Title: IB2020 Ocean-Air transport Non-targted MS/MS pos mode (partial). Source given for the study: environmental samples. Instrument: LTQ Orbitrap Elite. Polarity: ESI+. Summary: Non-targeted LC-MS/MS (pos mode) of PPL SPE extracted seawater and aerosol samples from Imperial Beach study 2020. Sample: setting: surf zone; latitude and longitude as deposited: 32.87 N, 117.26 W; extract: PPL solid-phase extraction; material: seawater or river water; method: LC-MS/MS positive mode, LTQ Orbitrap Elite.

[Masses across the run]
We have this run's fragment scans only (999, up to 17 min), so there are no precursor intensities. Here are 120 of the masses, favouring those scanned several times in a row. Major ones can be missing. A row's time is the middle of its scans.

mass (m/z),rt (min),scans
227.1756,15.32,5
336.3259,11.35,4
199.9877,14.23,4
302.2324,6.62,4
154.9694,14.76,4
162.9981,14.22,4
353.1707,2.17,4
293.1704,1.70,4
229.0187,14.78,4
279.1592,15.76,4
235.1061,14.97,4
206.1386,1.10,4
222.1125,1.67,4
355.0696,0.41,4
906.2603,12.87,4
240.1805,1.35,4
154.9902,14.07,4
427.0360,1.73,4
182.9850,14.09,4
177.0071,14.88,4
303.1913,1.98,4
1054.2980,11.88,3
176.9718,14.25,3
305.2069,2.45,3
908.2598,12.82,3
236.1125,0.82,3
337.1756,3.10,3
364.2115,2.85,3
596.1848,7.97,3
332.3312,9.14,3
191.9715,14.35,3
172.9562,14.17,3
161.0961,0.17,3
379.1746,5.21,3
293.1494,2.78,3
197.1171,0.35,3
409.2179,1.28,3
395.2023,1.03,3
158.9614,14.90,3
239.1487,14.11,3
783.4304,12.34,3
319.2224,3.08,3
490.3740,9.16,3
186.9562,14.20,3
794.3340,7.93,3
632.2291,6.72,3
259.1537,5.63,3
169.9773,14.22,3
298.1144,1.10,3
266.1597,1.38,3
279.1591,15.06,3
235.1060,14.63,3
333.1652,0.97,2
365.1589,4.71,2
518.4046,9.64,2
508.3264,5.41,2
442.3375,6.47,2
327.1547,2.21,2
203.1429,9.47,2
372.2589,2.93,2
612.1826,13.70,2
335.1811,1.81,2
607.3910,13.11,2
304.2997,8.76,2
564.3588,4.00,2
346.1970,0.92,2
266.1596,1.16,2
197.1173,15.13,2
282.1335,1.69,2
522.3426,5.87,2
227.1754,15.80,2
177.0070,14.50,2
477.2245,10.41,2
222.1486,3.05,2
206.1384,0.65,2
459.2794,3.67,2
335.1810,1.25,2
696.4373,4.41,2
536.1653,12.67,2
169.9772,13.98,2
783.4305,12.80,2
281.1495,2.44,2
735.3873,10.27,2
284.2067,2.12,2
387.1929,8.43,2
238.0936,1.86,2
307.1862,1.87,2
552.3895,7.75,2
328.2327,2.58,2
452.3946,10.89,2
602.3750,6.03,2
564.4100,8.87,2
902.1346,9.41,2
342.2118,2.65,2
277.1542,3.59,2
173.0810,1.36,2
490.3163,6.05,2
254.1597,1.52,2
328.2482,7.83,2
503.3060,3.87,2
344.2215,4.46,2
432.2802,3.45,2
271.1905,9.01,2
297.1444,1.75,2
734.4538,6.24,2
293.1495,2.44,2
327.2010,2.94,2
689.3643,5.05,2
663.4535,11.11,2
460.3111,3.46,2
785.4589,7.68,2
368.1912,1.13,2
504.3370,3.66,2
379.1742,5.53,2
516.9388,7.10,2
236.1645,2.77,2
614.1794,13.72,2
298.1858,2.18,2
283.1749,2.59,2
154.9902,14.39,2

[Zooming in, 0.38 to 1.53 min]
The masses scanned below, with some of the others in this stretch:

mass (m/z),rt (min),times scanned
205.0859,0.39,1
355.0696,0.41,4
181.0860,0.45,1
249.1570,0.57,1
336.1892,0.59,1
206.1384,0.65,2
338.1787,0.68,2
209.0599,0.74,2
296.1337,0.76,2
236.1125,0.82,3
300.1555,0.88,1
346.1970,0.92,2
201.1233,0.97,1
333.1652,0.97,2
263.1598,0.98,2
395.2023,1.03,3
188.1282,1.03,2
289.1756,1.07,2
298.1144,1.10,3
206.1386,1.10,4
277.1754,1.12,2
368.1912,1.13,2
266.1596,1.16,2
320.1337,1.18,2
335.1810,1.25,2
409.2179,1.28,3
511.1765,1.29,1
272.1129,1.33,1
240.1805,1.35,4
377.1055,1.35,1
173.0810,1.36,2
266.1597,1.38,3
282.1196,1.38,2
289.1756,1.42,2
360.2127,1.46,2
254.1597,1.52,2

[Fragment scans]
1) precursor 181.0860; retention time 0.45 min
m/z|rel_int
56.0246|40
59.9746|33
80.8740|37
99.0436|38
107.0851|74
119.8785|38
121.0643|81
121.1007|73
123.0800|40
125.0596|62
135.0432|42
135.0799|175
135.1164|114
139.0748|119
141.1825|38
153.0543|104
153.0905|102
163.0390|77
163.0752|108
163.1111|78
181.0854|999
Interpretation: C10H13O3+; most likely C10H12O3 as [M+H]+. No structure assigned. (p = 0.82).
Assigned peaks:
99.0436 C5H7O2+ (loss of C5H6O)
107.0851 C8H11+ (loss of C2H2O3)
121.0643 C8H9O+ (loss of C2H4O2)
123.0800 C8H11O+ (loss of C2H2O2)
125.0596 C7H9O2+ (loss of C3H4O)
135.0432 C8H7O2+ (loss of C2H6O)
135.0799 C9H11O+ (loss of CH2O2)
139.0748 C8H11O2+ (loss of C2H2O)
153.0543 C8H9O3+ (loss of C2H4)
153.0905 C9H13O2+ (loss of CO)
163.0752 C10H11O2+ (loss of H2O)
181.0854 C10H13O3+ (precursor)
Chance of each structure for C10H12O3 [M+H]+:
COc1ccc(CCC(=O)O)cc1 (0.11)
something else (0.89)

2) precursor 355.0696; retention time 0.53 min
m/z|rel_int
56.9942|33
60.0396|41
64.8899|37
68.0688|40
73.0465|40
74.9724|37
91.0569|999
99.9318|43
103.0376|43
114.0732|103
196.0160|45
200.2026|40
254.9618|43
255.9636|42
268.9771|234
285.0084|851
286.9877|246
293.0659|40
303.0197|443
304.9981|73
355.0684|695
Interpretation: Reads as siloxane background ion. A better scan would help confirm this. (p = 0.93)

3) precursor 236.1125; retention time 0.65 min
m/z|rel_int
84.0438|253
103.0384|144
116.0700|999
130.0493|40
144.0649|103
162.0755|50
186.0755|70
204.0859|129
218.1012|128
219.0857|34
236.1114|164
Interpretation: C9H18NO6+; most likely C9H17NO6 as [M+H]+. No structure assigned. (p = 0.99). Likely class: Carboxylic acids and derivatives.
Assigned peaks:
84.0438 C4H6NO+ (loss of C5H12O5)
103.0384 C4H7O3+ (loss of C5H11NO3)
116.0700 C5H10NO2+ (loss of C4H8O4)
144.0649 C6H10NO3+ (loss of C3H8O3)
162.0755 C6H12NO4+ (loss of C3H6O2)
186.0755 C8H12NO4+
204.0859 C8H14NO5+ (loss of CH4O)
218.1012 C9H16NO5+ (loss of H2O)
236.1114 C9H18NO6+ (precursor)
Chance of each structure for C9H17NO6 [M+H]+:
COC(=O)CCC(N)C(=O)OCC(O)CO (in silico) (0.14)
something else (0.86)

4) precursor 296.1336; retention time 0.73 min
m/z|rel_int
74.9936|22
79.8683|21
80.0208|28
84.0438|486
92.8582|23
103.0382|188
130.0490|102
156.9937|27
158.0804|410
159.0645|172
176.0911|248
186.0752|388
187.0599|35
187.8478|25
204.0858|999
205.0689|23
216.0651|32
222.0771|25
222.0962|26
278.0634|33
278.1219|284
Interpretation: Tentatively bis(2,3-dihydroxypropyl) (2S)-2-aminopentanedioate, NC(CCC(=O)OCC(O)CO)C(=O)OCC(O)CO (C11H21NO8, [M+H]+). (p = 0.63). Likely class: Carboxylic acids and derivatives.
Assigned peaks:
84.0438 C4H6NO+
103.0382 C4H7O3+ (loss of C7H15NO5)
130.0490 C5H8NO3+ (loss of C6H14O5)
158.0804 C7H12NO3+ (loss of C4H10O5)
159.0645 C7H11O4+ (loss of C4H11NO4)
176.0911 C7H14NO4+ (loss of C4H8O4)
186.0752 C8H12NO4+
204.0858 C8H14NO5+ (loss of C3H8O3)
278.1219 C11H20NO7+ (loss of H2O)
Chance of each structure for C11H21NO8 [M+H]+:
bis(2,3-dihydroxypropyl) (2S)-2-aminopentanedioate, NC(CCC(=O)OCC(O)CO)C(=O)OCC(O)CO (0.63)
something else (0.37)

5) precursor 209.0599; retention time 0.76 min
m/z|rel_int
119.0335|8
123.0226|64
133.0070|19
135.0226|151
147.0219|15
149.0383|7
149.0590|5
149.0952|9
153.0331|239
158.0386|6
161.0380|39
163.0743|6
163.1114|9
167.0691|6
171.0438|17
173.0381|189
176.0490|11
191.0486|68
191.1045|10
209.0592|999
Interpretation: Precursor ion composition C14H9O2+; no structure assigned.
Assigned peaks:
171.0438 C11H7O2+ (loss of C3H2)
209.0592 C14H9O2+ (precursor)

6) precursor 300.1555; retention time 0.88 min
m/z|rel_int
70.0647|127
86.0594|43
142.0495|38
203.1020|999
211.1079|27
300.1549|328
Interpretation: C13H22N3O5+; most likely C13H21N3O5 as [M+H]+. No structure assigned. (p = 1.00). Likely class: Carboxylic acids and derivatives.
Assigned peaks:
70.0647 C4H8N+
86.0594 C4H8NO+
203.1020 C8H15N2O4+ (loss of C5H7NO)
300.1549 C13H22N3O5+ (precursor)
Chance of each structure for C13H21N3O5 [M+H]+:
CC(NC(=O)C1CC(O)CN1C(=O)C1CCCN1)C(=O)O (in silico) (0.21)
something else (0.79)

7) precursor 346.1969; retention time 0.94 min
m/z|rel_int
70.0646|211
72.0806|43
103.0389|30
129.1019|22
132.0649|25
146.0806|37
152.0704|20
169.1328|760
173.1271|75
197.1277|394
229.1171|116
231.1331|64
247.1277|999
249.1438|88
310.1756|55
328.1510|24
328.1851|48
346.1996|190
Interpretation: C15H28N3O6+; most likely C15H27N3O6 as [M+H]+. No structure assigned. (p = 0.96). Likely class: Carboxylic acids and derivatives.
Assigned peaks:
70.0646 C4H8N+
72.0806 C4H10N+
169.1328 C9H17N2O+ (loss of C6H11NO5)
173.1271 C8H17N2O2+ (loss of C7H11NO4)
197.1277 C10H17N2O2+ (loss of C5H11NO4)
229.1171 C10H17N2O4+ (loss of C5H11NO2)
231.1331 C10H19N2O4+ (loss of C5H9NO2)
247.1277 C10H19N2O5+ (loss of C5H9NO)
249.1438 C10H21N2O5+ (loss of C5H7NO)
310.1756 C15H24N3O4+ (loss of 2 H2O)
328.1851 C15H26N3O5+ (loss of H2O)
346.1996 C15H28N3O6+ (precursor)
Chance of each structure for C15H27N3O6 [M+H]+:
CC(C)C(NC(=O)C1CCCN1)C(=O)NCC(=O)OCC(O)CO (in silico) (0.12)
something else (0.88)

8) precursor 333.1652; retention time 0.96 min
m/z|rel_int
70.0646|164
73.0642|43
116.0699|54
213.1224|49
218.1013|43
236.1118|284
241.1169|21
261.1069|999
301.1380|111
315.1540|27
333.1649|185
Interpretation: Ion formula probably C14H25N2O7+. (p = 0.69).
Assigned peaks:
70.0646 C4H8N+
73.0642 C4H9O+
116.0699 C5H10NO2+
213.1224 C10H17N2O3+ (loss of C4H8O4)
218.1013 C9H16NO5+ (loss of C5H9NO2)
236.1118 C9H18NO6+ (loss of C5H7NO)
261.1069 C10H17N2O6+ (loss of C4H8O)
301.1380 C13H21N2O6+ (loss of CH4O)
333.1649 C14H25N2O7+ (precursor)

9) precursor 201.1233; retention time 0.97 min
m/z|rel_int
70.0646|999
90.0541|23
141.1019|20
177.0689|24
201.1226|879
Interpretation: Composition C9H17N2O3+; not identified further. (p = 0.99).
Assigned peaks:
70.0646 C4H8N+ (loss of C5H9NO3)
201.1226 C9H17N2O3+ (precursor)

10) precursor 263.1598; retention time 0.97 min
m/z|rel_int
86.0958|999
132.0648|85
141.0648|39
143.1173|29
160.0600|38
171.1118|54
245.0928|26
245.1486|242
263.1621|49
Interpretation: C11H23N2O5+; most likely C11H22N2O5 as [M+H]+. No structure assigned. (p = 1.00). Likely class: Carboxylic acids and derivatives.
Assigned peaks:
86.0958 C5H12N+ (loss of C6H11NO5)
132.0648 C5H10NO3+ (loss of C6H13NO2)
171.1118 C8H15N2O2+ (loss of C3H8O3)
245.1486 C11H21N2O4+ (loss of H2O)
263.1621 C11H23N2O5+ (precursor)
Chance of each structure for C11H22N2O5 [M+H]+:
CCC(C)C(N)C(=O)NCC(=O)OCC(O)CO (in silico) (0.08)
CC(C)CC(N)C(=O)NCC(=O)OCC(O)CO (in silico) (0.06)
something else (0.86)

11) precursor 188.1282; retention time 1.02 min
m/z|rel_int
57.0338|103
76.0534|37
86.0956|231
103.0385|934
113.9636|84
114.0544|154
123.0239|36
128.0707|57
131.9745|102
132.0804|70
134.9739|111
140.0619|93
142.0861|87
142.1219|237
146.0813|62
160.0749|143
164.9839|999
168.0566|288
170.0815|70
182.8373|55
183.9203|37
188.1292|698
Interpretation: Composition C9H18NO3+; not identified further. (p = 0.97).
Assigned peaks:
57.0338 C3H5O+ (loss of C6H13NO2)
86.0956 C5H12N+ (loss of C4H6O3)
103.0385 C4H7O3+ (loss of C5H11N)
114.0544 C5H8NO2+ (loss of C4H10O)
128.0707 C6H10NO2+ (loss of C3H8O)
142.0861 C7H12NO2+ (loss of C2H6O)
142.1219 C8H16NO+ (loss of CH2O2)
146.0813 C6H12NO3+ (loss of C3H6)
188.1292 C9H18NO3+ (precursor)

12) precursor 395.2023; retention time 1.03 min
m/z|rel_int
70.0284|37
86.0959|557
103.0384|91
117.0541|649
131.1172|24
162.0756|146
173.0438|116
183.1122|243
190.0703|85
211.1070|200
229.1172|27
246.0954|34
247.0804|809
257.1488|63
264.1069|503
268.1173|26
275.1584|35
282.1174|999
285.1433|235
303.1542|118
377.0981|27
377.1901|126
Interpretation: C16H31N2O9+; most likely C16H30N2O9 as [M+H]+. No structure assigned. (p = 0.99).
Assigned peaks:
86.0959 C5H12N+
103.0384 C4H7O3+
117.0541 C5H9O3+
162.0756 C6H12NO4+
173.0438 C7H9O5+
183.1122 C9H15N2O2+
190.0703 C7H12NO5+
211.1070 C10H15N2O3+
247.0804 C10H15O7+ (loss of C6H16N2O2)
257.1488 C12H21N2O4+ (loss of C4H10O5)
264.1069 C10H18NO7+ (loss of C6H13NO2)
282.1174 C10H20NO8+ (loss of C6H11NO)
285.1433 C13H21N2O5+
303.1542 C13H23N2O6+ (loss of C3H8O3)
377.1901 C16H29N2O8+ (loss of H2O)
Chance of each structure for C16H30N2O9 [M+H]+:
CC(C)CC(N)C(=O)NC(CC(=O)OCC(O)CO)C(=O)OCC(O)CO (in silico) (0.13)
CCC(C)C(N)C(=O)NC(CC(=O)OCC(O)CO)C(=O)OCC(O)CO (in silico) (0.03)
something else (0.84)

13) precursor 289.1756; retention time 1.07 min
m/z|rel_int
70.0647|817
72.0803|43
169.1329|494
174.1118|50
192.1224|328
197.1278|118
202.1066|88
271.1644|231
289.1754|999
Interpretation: C13H25N2O5+; most likely C13H24N2O5 as [M+H]+. No structure assigned. (p = 0.99). Likely class: Carboxylic acids and derivatives.
Assigned peaks:
70.0647 C4H8N+
72.0803 C4H10N+
169.1329 C9H17N2O+ (loss of C4H8O4)
174.1118 C8H16NO3+ (loss of C5H9NO2)
192.1224 C8H18NO4+ (loss of C5H7NO)
197.1278 C10H17N2O2+ (loss of C3H8O3)
202.1066 C9H16NO4+ (loss of C4H9NO)
271.1644 C13H23N2O4+ (loss of H2O)
289.1754 C13H25N2O5+ (precursor)
Chance of each structure for C13H24N2O5 [M+H]+:
CC(C)C(NC(=O)C1CCCN1)C(=O)OCC(O)CO (in silico) (0.22)
something else (0.78)

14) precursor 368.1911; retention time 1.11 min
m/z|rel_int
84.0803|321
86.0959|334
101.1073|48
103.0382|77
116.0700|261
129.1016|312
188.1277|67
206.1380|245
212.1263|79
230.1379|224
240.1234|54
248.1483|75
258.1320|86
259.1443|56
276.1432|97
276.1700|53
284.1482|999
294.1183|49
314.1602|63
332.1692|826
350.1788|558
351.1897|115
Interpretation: C15H30NO9+; most likely C15H29NO9 as [M+H]+. No structure assigned. (p = 0.82).
Assigned peaks:
84.0803 C5H10N+
86.0959 C5H12N+
103.0382 C4H7O3+
116.0700 C5H10NO2+
188.1277 C9H18NO3+ (loss of C6H12O6)
206.1380 C9H20NO4+ (loss of C6H10O5)
230.1379 C11H20NO4+ (loss of C4H10O5)
248.1483 C11H22NO5+ (loss of C4H8O4)
258.1320 C12H20NO5+
276.1432 C12H22NO6+ (loss of C3H8O3)
284.1482 C14H22NO5+
332.1692 C15H26NO7+ (loss of 2 H2O)
350.1788 C15H28NO8+ (loss of H2O)

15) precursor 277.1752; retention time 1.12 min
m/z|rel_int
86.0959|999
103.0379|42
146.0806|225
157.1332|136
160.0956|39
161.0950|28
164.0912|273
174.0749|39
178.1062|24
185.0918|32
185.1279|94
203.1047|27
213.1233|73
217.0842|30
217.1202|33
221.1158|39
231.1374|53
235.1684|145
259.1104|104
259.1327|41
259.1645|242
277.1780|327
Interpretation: C12H25N2O5+; most likely C12H24N2O5 as [M+H]+. No structure assigned. (p = 0.99). Likely class: Carboxylic acids and derivatives.
Assigned peaks:
86.0959 C5H12N+ (loss of C7H13NO5)
103.0379 C4H7O3+ (loss of C8H18N2O2)
146.0806 C6H12NO3+ (loss of C6H13NO2)
157.1332 C8H17N2O+ (loss of C4H8O4)
164.0912 C6H14NO4+ (loss of C6H11NO)
185.1279 C9H17N2O2+ (loss of C3H8O3)
213.1233 C10H17N2O3+
259.1645 C12H23N2O4+ (loss of H2O)
Chance of each structure for C12H24N2O5 [M+H]+:
CCC(C)C(N)C(=O)NC(C)C(=O)OCC(O)CO (in silico) (0.05)
CC(C)CC(N)C(=O)NC(C)C(=O)OCC(O)CO (in silico) (0.05)
something else (0.90)

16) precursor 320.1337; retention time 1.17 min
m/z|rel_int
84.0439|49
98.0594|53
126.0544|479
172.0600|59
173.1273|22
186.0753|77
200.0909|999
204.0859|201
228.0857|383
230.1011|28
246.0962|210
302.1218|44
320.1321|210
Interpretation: Composition C13H22NO8+; not identified further. (p = 0.97).
Assigned peaks:
84.0439 C4H6NO+
98.0594 C5H8NO+
126.0544 C6H8NO2+ (loss of C7H14O6)
172.0600 C7H10NO4+ (loss of C6H12O4)
186.0753 C8H12NO4+ (loss of C5H10O4)
200.0909 C9H14NO4+ (loss of C4H8O4)
204.0859 C8H14NO5+ (loss of C5H8O3)
228.0857 C10H14NO5+ (loss of C3H8O3)
246.0962 C10H16NO6+ (loss of C3H6O2)
302.1218 C13H20NO7+ (loss of H2O)
320.1321 C13H22NO8+ (precursor)

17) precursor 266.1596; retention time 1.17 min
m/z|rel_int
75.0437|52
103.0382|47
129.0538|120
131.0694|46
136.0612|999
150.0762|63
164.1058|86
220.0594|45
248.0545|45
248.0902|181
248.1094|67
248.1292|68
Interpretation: Ion formula probably C11H24NO6+. Another ion of the same compound would help confirm this.

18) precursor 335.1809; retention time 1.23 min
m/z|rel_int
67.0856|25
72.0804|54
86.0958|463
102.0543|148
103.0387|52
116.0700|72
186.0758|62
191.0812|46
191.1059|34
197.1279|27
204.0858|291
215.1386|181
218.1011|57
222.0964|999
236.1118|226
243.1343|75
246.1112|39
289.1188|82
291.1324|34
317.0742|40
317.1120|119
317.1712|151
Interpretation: C14H27N2O7+; most likely C14H26N2O7 as [M+H]+. No structure assigned. (p = 0.93). Likely class: Carboxylic acids and derivatives.
Assigned peaks:
72.0804 C4H10N+
86.0958 C5H12N+
102.0543 C4H8NO2+
103.0387 C4H7O3+
116.0700 C5H10NO2+
186.0758 C8H12NO4+ (loss of C6H15NO3)
204.0858 C8H14NO5+ (loss of C6H13NO2)
215.1386 C10H19N2O3+ (loss of C4H8O4)
218.1011 C9H16NO5+ (loss of C5H11NO2)
222.0964 C8H16NO6+ (loss of C6H11NO)
236.1118 C9H18NO6+ (loss of C5H9NO)

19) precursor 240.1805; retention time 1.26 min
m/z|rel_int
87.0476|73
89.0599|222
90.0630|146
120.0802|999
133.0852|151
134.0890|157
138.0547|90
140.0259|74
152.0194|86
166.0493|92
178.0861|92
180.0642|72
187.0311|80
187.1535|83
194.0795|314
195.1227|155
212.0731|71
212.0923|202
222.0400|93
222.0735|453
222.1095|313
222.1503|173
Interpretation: Composition C10H26NO5+; not identified further. A better scan would help confirm this.

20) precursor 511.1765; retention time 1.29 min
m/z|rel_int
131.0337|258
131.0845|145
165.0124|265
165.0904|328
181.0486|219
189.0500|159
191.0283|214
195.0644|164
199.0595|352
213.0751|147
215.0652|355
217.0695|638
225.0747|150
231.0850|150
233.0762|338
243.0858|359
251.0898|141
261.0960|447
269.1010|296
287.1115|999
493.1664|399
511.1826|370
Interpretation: Small ions: 165.0904 C10H13O2+, 131.0845 C10H11+, 131.0337 C5H7O4+.

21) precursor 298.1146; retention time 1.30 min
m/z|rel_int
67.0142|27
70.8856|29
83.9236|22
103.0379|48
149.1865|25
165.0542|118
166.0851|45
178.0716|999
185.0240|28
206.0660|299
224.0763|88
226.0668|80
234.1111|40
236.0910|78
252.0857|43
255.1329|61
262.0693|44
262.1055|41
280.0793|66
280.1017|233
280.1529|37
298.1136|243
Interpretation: Composition C11H16N5O5+; not identified further. (p = 1.00).
Assigned peaks:
103.0379 C4H7O3+ (loss of C7H9N5O2)
166.0851 C9H12NO2+ (loss of C2H4N4O3)
178.0716 C7H8N5O+ (loss of C4H8O4)
206.0660 C8H8N5O2+ (loss of C3H8O3)
224.0763 C8H10N5O3+ (loss of C3H6O2)
298.1136 C11H16N5O5+ (precursor)

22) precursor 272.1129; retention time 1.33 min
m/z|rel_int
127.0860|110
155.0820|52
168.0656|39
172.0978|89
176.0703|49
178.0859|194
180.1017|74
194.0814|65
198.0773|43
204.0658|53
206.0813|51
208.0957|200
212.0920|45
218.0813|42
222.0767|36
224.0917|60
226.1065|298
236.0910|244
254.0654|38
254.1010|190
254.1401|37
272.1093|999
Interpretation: Mass differences fit H2O to 254.1010, 2 H2O to 236.0910, CH2O2 to 226.1065, CH2O2 + H2O to 208.0957. Formula candidates: C12H18NO6+ 0.94. If right, neutral C12H17NO6, [M+H]+. Assuming C12H18NO6+: fragments: 254.1010 C12H16NO5+, 236.0910 C12H14NO4+, 226.1065 C11H16NO4+, 224.0917 C11H14NO4+, 208.0957 C11H14NO3+, 180.1017 C10H14NO2+, 178.0859 C10H12NO2+, 176.0703 C10H10NO2+, 168.0656 C8H10NO3+.

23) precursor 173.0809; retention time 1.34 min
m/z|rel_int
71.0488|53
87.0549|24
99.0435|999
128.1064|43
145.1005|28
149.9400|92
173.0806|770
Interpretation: Ion formula probably C8H13O4+. (p = 0.69).
Assigned peaks:
71.0488 C4H7O+ (loss of C4H6O3)
99.0435 C5H7O2+ (loss of C3H6O2)
173.0806 C8H13O4+ (precursor)

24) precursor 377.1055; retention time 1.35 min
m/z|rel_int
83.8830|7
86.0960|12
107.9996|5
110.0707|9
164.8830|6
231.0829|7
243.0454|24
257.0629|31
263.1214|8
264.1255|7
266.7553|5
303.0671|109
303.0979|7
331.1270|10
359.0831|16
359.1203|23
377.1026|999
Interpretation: Small ions: 110.0707 C5H8N3+, 86.0960 C5H12N+.

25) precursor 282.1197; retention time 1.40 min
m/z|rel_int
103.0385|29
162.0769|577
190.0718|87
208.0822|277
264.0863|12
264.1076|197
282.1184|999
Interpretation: Composition C11H16N5O4+; not identified further. (p = 0.99). Likely class: Carboxylic acids and derivatives.
Assigned peaks:
103.0385 C4H7O3+ (loss of C7H9N5O)
162.0769 C7H8N5+ (loss of C4H8O4)
190.0718 C8H8N5O+ (loss of C3H8O3)
208.0822 C8H10N5O2+ (loss of C3H6O2)
264.1076 C11H14N5O3+ (loss of H2O)
282.1184 C11H16N5O4+ (precursor)

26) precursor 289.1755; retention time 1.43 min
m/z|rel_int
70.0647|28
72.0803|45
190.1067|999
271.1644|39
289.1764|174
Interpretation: C13H25N2O5+; most likely C13H24N2O5 as [M+H]+. No structure assigned. (p = 1.00). Likely class: Carboxylic acids and derivatives.
Assigned peaks:
72.0803 C4H10N+
190.1067 C8H16NO4+ (loss of C5H9NO)
289.1764 C13H25N2O5+ (precursor)
Chance of each structure for C13H24N2O5 [M+H]+:
CC(C)C(N)C(=O)N1CCCC1C(=O)OCC(O)CO (in silico) (0.23)
something else (0.77)

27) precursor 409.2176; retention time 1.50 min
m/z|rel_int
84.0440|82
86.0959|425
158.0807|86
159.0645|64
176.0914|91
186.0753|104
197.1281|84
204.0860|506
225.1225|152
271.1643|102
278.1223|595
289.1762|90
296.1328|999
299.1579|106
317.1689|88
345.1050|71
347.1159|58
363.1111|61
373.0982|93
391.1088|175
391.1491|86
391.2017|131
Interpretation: C17H33N2O9+; most likely C17H32N2O9 as [M+H]+. No structure assigned. (p = 0.88). Likely class: Carboxylic acids and derivatives.
Assigned peaks:
84.0440 C4H6NO+
86.0959 C5H12N+
158.0807 C7H12NO3+
159.0645 C7H11O4+
176.0914 C7H14NO4+
186.0753 C8H12NO4+
197.1281 C10H17N2O2+
204.0860 C8H14NO5+
271.1643 C13H23N2O4+ (loss of C4H10O5)
278.1223 C11H20NO7+ (loss of C6H13NO2)
296.1328 C11H22NO8+ (loss of C6H11NO)
299.1579 C14H23N2O5+
317.1689 C14H25N2O6+ (loss of C3H8O3)
Chance of each structure for C17H32N2O9 [M+H]+:
CCC(C)C(N)C(=O)NC(CCC(=O)OCC(O)CO)C(=O)OCC(O)CO (in silico) (0.09)
CC(C)CC(N)C(=O)NC(CCC(=O)OCC(O)CO)C(=O)OCC(O)CO (in silico) (0.06)
something else (0.85)

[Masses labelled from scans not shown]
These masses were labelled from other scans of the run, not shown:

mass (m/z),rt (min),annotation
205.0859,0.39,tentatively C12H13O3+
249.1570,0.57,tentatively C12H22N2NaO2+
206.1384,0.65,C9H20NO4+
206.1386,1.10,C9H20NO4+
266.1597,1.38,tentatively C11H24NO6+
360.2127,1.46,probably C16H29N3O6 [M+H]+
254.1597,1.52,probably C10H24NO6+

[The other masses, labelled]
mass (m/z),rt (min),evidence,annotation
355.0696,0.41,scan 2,probably a siloxane background ion
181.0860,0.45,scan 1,probably C10H12O3 [M+H]+
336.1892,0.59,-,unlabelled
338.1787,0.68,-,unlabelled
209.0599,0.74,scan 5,C14H9O2+
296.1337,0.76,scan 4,"tentatively bis(2,3-dihydroxypropyl) (2S)-2-aminopentanedioate, C11H21NO8 [M+H]+"
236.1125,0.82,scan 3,probably C9H17NO6 [M+H]+
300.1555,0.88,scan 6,probably C13H21N3O5 [M+H]+
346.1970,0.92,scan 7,probably C15H27N3O6 [M+H]+
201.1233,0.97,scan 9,C9H17N2O3+
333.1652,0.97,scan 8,tentatively C14H25N2O7+
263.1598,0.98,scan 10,probably C11H22N2O5 [M+H]+
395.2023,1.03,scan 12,probably C16H30N2O9 [M+H]+
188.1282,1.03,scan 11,C9H18NO3+
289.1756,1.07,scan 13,probably C13H24N2O5 [M+H]+
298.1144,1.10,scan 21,C11H16N5O5+
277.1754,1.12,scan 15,probably C12H24N2O5 [M+H]+
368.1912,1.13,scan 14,probably C15H29NO9 [M+H]+
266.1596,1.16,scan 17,tentatively C11H24NO6+
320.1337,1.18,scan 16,C13H22NO8+
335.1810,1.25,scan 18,probably C14H26N2O7 [M+H]+
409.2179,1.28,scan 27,probably C17H32N2O9 [M+H]+
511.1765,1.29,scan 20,unlabelled
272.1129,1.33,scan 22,unlabelled
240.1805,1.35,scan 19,probably C10H26NO5+
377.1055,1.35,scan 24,unlabelled
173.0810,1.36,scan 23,tentatively C8H13O4+
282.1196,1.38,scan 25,C11H16N5O4+
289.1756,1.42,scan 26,probably C13H24N2O5 [M+H]+